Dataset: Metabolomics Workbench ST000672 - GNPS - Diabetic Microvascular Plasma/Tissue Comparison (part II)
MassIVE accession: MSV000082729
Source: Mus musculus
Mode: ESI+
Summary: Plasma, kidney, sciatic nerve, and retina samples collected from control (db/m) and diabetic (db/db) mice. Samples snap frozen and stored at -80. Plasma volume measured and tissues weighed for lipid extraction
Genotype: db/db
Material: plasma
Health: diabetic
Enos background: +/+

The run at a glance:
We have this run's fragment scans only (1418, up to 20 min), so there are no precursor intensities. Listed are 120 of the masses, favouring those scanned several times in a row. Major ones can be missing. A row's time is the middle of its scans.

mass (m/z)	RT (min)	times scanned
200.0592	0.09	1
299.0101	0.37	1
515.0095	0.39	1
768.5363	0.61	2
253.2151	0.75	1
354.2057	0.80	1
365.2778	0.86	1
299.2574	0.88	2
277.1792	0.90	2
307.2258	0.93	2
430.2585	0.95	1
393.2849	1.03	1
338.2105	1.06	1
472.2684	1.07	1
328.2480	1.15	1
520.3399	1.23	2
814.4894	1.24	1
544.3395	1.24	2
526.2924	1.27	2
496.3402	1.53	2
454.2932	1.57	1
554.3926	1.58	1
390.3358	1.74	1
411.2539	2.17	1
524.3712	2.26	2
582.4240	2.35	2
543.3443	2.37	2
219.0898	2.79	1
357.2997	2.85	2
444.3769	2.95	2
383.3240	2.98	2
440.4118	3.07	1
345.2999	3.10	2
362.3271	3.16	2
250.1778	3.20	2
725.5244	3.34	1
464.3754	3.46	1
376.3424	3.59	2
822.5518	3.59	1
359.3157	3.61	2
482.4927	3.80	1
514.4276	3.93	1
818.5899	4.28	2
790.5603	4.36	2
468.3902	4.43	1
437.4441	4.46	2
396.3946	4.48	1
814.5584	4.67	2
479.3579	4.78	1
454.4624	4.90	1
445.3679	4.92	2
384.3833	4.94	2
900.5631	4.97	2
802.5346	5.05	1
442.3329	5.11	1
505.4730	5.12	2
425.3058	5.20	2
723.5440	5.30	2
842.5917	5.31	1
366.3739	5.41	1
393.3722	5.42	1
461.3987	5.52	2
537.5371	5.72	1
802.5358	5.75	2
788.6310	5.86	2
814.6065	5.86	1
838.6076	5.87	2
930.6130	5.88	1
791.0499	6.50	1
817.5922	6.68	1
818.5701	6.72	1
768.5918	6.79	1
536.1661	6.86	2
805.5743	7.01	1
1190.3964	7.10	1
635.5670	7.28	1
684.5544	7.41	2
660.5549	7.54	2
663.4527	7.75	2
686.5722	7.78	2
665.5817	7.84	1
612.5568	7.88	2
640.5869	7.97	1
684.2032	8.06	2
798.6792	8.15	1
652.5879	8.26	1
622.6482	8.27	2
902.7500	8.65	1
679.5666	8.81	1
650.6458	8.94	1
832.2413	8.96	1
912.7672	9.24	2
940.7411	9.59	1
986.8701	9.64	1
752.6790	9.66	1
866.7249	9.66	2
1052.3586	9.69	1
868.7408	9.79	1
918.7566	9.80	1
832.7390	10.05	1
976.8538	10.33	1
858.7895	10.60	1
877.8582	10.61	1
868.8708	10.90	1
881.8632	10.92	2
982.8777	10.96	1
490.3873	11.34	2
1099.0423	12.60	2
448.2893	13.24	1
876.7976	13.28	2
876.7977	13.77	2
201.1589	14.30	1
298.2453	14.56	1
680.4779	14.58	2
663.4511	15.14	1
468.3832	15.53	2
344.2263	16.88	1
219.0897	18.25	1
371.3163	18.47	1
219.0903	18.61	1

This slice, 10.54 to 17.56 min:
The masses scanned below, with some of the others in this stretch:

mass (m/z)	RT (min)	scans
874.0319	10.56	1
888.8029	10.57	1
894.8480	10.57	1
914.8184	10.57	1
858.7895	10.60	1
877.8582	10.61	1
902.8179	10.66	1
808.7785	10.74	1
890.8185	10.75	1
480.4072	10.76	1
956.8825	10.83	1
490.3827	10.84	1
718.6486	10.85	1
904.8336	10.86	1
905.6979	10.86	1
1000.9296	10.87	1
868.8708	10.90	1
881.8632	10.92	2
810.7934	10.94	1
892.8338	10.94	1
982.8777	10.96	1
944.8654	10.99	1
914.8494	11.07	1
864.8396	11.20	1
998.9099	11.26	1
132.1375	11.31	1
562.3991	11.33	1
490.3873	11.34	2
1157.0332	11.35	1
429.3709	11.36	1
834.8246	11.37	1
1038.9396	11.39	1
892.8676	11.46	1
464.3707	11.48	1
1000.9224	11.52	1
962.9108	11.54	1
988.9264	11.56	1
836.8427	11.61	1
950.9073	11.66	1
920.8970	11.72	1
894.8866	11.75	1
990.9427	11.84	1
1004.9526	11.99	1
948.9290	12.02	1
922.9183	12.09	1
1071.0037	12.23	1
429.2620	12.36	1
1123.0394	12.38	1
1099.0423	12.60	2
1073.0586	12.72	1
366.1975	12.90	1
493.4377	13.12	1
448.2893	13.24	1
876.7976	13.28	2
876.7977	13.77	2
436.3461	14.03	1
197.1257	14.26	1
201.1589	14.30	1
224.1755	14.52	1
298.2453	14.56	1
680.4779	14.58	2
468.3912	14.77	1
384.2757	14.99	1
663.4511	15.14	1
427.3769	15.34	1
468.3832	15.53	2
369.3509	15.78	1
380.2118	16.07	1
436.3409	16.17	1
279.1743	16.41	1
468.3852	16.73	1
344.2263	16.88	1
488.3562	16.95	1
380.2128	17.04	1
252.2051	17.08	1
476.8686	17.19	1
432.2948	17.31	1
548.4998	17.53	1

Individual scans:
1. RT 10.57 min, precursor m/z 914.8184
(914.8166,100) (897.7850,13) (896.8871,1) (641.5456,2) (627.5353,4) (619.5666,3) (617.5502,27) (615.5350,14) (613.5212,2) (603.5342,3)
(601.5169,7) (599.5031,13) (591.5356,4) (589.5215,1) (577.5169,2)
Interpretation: The ion is C58H108NO6+.
Peaks:
914.8166 = C58H108NO6+ precursor
627.5353 = C41H71O4+
619.5666 = C40H75O4+
617.5502 = C40H73O4+
615.5350 = C40H71O4+
613.5212 = C40H69O4+
603.5342 = C39H71O4+
599.5031 = C39H67O4+
591.5356 = C38H71O4+
589.5215 = C38H69O4+

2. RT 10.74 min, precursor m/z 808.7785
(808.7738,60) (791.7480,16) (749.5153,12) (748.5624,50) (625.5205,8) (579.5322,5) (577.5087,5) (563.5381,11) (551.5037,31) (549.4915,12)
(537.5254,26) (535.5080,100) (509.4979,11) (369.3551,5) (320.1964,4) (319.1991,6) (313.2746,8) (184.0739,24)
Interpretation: C51H102NO5+; most likely C51H98O5 as [M+NH4]+. No structure assigned. Likely class: Glycerolipids.
Peaks:
808.7738 = C51H102NO5+ precursor
791.7480 = C51H99O5+ (NH3 lost)
563.5381 = C37H71O3+
551.5037 = C35H67O4+
537.5254 = C35H69O3+
535.5080 = C35H67O3+
313.2746 = C19H37O3+

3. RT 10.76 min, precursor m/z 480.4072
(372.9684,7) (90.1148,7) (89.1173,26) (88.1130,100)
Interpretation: Candidate ion formulas, none certain: C29H54NO4+ 0.29. Small ions: 88.1130 C5H14N+.

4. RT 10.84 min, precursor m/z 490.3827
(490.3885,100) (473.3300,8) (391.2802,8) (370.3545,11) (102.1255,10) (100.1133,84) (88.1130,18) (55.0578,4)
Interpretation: Small ions: 100.1133 C6H14N+, 88.1130 C5H14N+.

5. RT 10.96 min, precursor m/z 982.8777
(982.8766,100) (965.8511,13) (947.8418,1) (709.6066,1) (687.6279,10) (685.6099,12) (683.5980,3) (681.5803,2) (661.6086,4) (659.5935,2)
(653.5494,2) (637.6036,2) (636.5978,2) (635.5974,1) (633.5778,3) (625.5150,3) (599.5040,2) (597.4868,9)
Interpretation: [M+NH4]+ of TG 60:5, C63H112O6 (rule-based lipid annotation).
Peaks:
982.8766 = C63H116NO6+ precursor
965.8511 = C63H113O6+ (NH3 lost)
947.8418 = C63H111O5+ (H2O + NH3 lost)
709.6066 = C46H79NO4+•
687.6279 = C45H83O4+
683.5980 = C45H79O4+
681.5803 = C45H77O4+
653.5494 = C43H73O4+
636.5978 = C40H78NO4+
635.5974 = C41H79O4+
599.5040 = C39H67O4+
597.4868 = C39H65O4+

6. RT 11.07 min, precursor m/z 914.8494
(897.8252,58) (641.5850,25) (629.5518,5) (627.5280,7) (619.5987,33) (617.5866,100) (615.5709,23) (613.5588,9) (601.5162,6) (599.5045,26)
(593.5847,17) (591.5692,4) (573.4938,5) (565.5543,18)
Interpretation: C59H112NO5+; most likely C59H108O5 as [M+NH4]+. No structure assigned.
Peaks:
897.8252 = C59H109O5+ (NH3 lost)
641.5850 = C43H77O3+
629.5518 = C41H73O4+
617.5866 = C41H77O3+
615.5709 = C41H75O3+
613.5588 = C41H73O3+
591.5692 = C39H75O3+
565.5543 = C37H73O3+

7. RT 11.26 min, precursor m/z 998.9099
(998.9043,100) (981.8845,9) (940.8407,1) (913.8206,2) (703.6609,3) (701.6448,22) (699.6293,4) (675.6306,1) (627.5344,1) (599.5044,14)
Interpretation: [M+NH4]+ of TG 61:4, C64H116O6 (rule-based lipid annotation).
Peaks:
998.9043 = C64H120NO6+ precursor
981.8845 = C64H117O6+ (NH3 lost)
940.8407 = C60H110NO6+ (C4H10 lost)
913.8206 = C59H109O6+ (C5H11N lost)
703.6609 = C46H87O4+
701.6448 = C46H85O4+
699.6293 = C46H83O4+
675.6306 = C44H83O4+
627.5344 = C41H71O4+
599.5044 = C39H67O4+

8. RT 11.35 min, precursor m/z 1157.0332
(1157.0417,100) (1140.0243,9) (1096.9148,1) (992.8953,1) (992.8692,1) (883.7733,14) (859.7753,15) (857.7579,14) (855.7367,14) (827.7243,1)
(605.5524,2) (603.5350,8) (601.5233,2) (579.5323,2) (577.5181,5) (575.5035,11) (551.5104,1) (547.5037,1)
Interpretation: The ion is C73H138NO8+. Likely class: Glycerolipids.
Peaks:
1157.0417 = C73H138NO8+ precursor
1140.0243 = C73H135O8+ (NH3 lost)
883.7733 = C57H103O6+
859.7753 = C55H103O6+
857.7579 = C55H101O6+
855.7367 = C54H97NO6+•

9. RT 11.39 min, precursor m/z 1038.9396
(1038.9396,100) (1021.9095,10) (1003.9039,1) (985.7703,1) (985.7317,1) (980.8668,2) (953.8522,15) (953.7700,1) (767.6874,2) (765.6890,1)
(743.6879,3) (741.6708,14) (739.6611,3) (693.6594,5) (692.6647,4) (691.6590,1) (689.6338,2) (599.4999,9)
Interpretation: C67H124NO6+; most likely C67H120O6 as [M+NH4]+. No structure assigned.

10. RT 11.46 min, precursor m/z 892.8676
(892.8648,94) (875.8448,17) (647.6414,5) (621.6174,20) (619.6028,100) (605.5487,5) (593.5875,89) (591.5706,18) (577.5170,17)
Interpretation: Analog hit: TG O-50:1 | [M+NH4]+ | delta +56.0626 | +C4H8. (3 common, 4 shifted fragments) Ion C57H114NO5+, neutral C57H110O5. Likely change: C4H8 more (longer chain). The formula is firmer than the structure.
Peaks:
892.8648 = C57H114NO5+ precursor
875.8448 = C57H111O5+ (NH3 lost)
621.6174 = C41H81O3+
619.6028 = C41H79O3+
593.5875 = C39H77O3+

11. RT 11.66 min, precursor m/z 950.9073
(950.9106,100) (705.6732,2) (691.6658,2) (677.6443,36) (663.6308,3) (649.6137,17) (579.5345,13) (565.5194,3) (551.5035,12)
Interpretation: triacylglycerol; TG 57:0; C60H116O6; [M+NH4]+.
Peaks:
950.9106 = C60H120NO6+ precursor
705.6732 = C46H89O4+
691.6658 = C45H87O4+
677.6443 = C44H85O4+
663.6308 = C43H83O4+
649.6137 = C42H81O4+
579.5345 = C37H71O4+
565.5194 = C36H69O4+
551.5035 = C35H67O4+

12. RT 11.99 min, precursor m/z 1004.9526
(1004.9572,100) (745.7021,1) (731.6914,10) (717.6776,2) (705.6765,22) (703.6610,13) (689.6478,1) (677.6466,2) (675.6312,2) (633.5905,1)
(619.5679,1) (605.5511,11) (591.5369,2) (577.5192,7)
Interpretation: triacylglycerol; TG 61:1; C64H122O6; [M+NH4]+.
Peaks:
1004.9572 = C64H126NO6+ precursor
731.6914 = C48H91O4+
717.6776 = C47H89O4+
705.6765 = C46H89O4+
703.6610 = C46H87O4+
689.6478 = C45H85O4+
677.6466 = C44H85O4+
675.6312 = C44H83O4+
619.5679 = C40H75O4+
605.5511 = C39H73O4+
591.5369 = C38H71O4+
577.5192 = C37H69O4+

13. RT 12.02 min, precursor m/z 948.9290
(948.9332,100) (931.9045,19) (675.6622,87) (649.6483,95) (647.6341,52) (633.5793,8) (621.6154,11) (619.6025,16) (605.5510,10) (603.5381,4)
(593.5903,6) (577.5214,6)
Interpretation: Best ion formula, uncertain: C61H122NO5+.
Peaks:
948.9332 = C61H122NO5+ precursor
931.9045 = C61H119O5+ (NH3 lost)
649.6483 = C43H85O3+
647.6341 = C43H83O3+
619.6025 = C41H79O3+
593.5903 = C39H77O3+

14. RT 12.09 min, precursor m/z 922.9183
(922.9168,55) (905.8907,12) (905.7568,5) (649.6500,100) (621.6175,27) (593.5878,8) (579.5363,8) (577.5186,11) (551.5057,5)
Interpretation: Best ion formula, uncertain: C59H120NO5+.
Peaks:
922.9168 = C59H120NO5+ precursor
905.8907 = C59H117O5+ (NH3 lost)
649.6500 = C43H85O3+
621.6175 = C41H81O3+
593.5878 = C39H77O3+

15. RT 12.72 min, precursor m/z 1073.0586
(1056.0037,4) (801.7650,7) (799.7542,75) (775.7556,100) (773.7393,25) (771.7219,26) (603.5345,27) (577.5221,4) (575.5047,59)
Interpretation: C70H138NO5+; most likely C70H134O5 as [M+NH4]+. No structure assigned.

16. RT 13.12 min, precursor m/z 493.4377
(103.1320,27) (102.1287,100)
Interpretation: Candidate ion formulas, none certain: C30H57N2O3+ 0.14. Small ions: 102.1287 C6H16N+.

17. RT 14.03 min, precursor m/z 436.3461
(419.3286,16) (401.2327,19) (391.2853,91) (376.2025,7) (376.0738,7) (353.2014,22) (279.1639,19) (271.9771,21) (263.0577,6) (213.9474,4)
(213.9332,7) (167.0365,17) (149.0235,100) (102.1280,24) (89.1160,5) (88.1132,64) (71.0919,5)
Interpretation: Small ions: 102.1280 C6H16N+, 88.1132 C5H14N+.

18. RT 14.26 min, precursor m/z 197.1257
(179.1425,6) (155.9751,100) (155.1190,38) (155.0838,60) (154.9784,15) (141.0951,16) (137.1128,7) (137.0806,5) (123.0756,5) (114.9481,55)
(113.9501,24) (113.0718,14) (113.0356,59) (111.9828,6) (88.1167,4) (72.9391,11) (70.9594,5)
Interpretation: No confident match or formula.

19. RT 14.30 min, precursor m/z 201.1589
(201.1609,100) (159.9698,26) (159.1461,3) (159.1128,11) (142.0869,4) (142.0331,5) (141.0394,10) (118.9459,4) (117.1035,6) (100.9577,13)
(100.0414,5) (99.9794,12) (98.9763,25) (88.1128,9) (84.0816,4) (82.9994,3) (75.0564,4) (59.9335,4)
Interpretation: Neutral losses: C3H6 to 159.1128. Small ions: 142.0869 C7H12NO2+, 88.1128 C5H14N+, 84.0816 C5H10N+, 75.0564 C2H7N2O+.

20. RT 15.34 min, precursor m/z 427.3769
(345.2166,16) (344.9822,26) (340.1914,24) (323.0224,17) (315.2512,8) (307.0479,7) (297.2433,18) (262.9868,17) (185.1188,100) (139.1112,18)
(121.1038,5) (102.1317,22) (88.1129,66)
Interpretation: C26H51O4+; most likely C26H50O4 as [M+H]+. No structure assigned.

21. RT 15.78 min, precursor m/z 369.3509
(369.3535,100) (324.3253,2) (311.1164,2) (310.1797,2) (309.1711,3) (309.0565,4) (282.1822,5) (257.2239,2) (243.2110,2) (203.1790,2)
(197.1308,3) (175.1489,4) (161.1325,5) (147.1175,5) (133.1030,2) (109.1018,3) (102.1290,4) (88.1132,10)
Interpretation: Best ion formula, uncertain: C27H45+.

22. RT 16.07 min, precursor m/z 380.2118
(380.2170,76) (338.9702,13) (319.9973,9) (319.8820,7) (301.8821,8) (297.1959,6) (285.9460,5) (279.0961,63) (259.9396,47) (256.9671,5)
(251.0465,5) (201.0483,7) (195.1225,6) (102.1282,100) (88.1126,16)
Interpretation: Small ions: 102.1282 C6H16N+, 88.1126 C5H14N+.

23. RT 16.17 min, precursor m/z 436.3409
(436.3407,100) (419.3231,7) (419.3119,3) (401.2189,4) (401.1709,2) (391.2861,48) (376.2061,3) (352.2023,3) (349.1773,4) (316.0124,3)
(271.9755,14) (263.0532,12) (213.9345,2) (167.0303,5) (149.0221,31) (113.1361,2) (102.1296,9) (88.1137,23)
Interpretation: The ion is C26H46NO4+. This scan alone may not settle the call.

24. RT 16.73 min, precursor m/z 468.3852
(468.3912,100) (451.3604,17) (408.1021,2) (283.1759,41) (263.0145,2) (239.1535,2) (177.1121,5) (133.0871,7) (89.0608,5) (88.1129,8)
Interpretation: Neutral losses: NH3 to 451.3604. Small ions: 133.0871 C6H13O3+, 89.0608 C4H9O2+, 88.1129 C5H14N+. Commonly read as 133.0871 (polyethylene glycol unit), though other structures fit.

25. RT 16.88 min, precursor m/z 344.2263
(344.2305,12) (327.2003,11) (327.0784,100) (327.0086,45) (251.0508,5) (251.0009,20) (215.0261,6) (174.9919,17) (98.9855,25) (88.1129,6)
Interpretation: Neutral losses: NH3 to 327.2003. Small ions: 88.1129 C5H14N+.

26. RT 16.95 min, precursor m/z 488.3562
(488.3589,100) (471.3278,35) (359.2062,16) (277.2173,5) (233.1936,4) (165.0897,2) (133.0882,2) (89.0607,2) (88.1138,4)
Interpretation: Candidate ion formulas, none certain: C24H51NNaO7+ 0.29; C30H50NO2S+ 0.18. Small ions: 89.0607 C4H9O2+.

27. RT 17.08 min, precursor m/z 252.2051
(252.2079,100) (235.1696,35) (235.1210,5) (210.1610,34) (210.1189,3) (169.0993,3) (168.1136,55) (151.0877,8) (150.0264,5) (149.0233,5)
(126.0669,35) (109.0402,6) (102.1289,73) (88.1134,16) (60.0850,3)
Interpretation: Small ions: 102.1289 C6H16N+.

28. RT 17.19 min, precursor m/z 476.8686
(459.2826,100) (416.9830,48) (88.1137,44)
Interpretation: Reads as inorganic or metal-containing ion. This scan alone may not settle the call.

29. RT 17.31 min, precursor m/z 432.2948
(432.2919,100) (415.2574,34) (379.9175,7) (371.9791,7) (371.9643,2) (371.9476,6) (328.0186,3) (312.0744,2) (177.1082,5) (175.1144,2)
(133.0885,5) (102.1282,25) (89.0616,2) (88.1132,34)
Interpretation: Candidate ion formulas, none certain: C22H42NO7+ 0.26. Small ions: 102.1282 C6H16N+, 88.1132 C5H14N+.

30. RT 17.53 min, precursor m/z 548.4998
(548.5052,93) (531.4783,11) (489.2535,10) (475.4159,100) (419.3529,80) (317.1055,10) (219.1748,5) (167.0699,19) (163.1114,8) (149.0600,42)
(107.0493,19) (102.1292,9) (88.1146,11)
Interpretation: Likely Irganox 1076, CCCCCCCCCCCCCCCCCCOC(=O)CCc1cc(C(C)(C)C)c(O)c(C(C)(C)C)c1 or a close isomer (C35H62O3, [M+NH4]+). Likely class: Fatty Acyls.
Peaks:
548.5052 = C35H66NO3+ precursor
531.4783 = C35H63O3+ (NH3 lost)
475.4159 = C31H55O3+ (C4H11N lost)
419.3529 = C27H47O3+
219.1748 = C15H23O+
167.0699 = C9H11O3+
163.1114 = C11H15O+
149.0600 = C9H9O2+
107.0493 = C7H7O+
Chance of each structure for C35H62O3 [M+NH4]+:
Irganox 1076, CCCCCCCCCCCCCCCCCCOC(=O)CCc1cc(C(C)(C)C)c(O)c(C(C)(C)C)c1 38%
octadecyl 3-(2,3-ditert-butyl-4-hydroxyphenyl)propanoate, CCCCCCCCCCCCCCCCCCOC(=O)CCc1ccc(O)c(C(C)(C)C)c1C(C)(C)C 3%
other 59%

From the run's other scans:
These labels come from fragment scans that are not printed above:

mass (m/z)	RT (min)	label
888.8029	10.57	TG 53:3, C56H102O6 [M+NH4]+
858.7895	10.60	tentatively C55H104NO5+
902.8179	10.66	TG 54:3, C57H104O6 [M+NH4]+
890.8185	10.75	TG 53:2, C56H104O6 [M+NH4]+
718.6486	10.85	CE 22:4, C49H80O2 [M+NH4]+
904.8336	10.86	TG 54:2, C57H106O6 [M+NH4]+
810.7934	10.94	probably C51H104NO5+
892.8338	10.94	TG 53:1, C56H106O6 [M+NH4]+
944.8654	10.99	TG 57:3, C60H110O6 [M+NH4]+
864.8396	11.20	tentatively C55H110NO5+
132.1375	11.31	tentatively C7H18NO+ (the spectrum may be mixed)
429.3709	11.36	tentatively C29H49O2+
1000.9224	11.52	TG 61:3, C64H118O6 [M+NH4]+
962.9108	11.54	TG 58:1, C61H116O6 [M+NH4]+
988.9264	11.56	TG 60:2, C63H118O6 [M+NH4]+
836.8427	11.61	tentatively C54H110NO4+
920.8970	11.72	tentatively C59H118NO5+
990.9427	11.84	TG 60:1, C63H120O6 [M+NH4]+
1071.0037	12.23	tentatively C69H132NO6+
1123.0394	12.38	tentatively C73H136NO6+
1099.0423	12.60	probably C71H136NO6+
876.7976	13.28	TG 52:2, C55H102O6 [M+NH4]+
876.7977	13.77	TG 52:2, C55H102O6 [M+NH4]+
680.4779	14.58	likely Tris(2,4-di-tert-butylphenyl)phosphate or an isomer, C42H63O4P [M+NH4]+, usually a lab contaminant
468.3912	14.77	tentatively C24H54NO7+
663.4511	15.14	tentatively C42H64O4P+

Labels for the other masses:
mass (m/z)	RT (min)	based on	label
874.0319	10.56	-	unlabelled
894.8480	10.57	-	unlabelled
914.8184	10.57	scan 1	C58H108NO6+
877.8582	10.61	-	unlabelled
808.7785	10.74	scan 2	probably C51H98O5 [M+NH4]+
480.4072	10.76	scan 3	unlabelled
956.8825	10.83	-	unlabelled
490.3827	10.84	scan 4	unlabelled
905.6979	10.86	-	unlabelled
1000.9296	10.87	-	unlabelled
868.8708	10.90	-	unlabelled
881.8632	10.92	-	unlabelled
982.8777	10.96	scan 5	TG 60:5, C63H112O6 [M+NH4]+
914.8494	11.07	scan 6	probably C59H108O5 [M+NH4]+
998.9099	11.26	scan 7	TG 61:4, C64H116O6 [M+NH4]+
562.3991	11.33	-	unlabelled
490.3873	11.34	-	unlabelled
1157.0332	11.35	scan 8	C73H138NO8+
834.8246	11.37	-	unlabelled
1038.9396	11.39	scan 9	probably C67H120O6 [M+NH4]+
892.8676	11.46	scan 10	probably C57H110O5 [M+NH4]+
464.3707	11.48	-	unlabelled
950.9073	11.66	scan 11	TG 57:0, C60H116O6 [M+NH4]+
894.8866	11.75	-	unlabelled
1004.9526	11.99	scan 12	TG 61:1, C64H122O6 [M+NH4]+
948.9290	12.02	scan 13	tentatively C61H122NO5+
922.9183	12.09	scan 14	tentatively C59H120NO5+
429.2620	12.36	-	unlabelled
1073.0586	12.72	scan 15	probably C70H134O5 [M+NH4]+
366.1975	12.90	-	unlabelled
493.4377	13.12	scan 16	unlabelled
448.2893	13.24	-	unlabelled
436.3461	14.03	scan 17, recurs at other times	unlabelled (perhaps background, or a peak's tail)
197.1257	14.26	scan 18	unlabelled
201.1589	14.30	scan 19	unlabelled
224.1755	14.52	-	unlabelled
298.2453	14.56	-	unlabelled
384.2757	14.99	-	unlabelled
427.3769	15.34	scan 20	probably C26H50O4 [M+H]+
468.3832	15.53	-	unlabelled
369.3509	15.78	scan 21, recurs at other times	tentatively C27H45+ (perhaps background, or a peak's tail)
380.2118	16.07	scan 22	unlabelled
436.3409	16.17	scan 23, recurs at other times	probably C26H46NO4+ (perhaps background, or a peak's tail)
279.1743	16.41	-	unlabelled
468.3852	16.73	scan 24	unlabelled
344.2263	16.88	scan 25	unlabelled
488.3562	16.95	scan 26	unlabelled
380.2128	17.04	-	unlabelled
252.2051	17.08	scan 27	unlabelled
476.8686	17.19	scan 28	probably an inorganic or metal-containing ion
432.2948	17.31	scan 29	unlabelled
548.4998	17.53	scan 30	likely Irganox 1076 or an isomer, C35H62O3 [M+NH4]+, usually a lab contaminant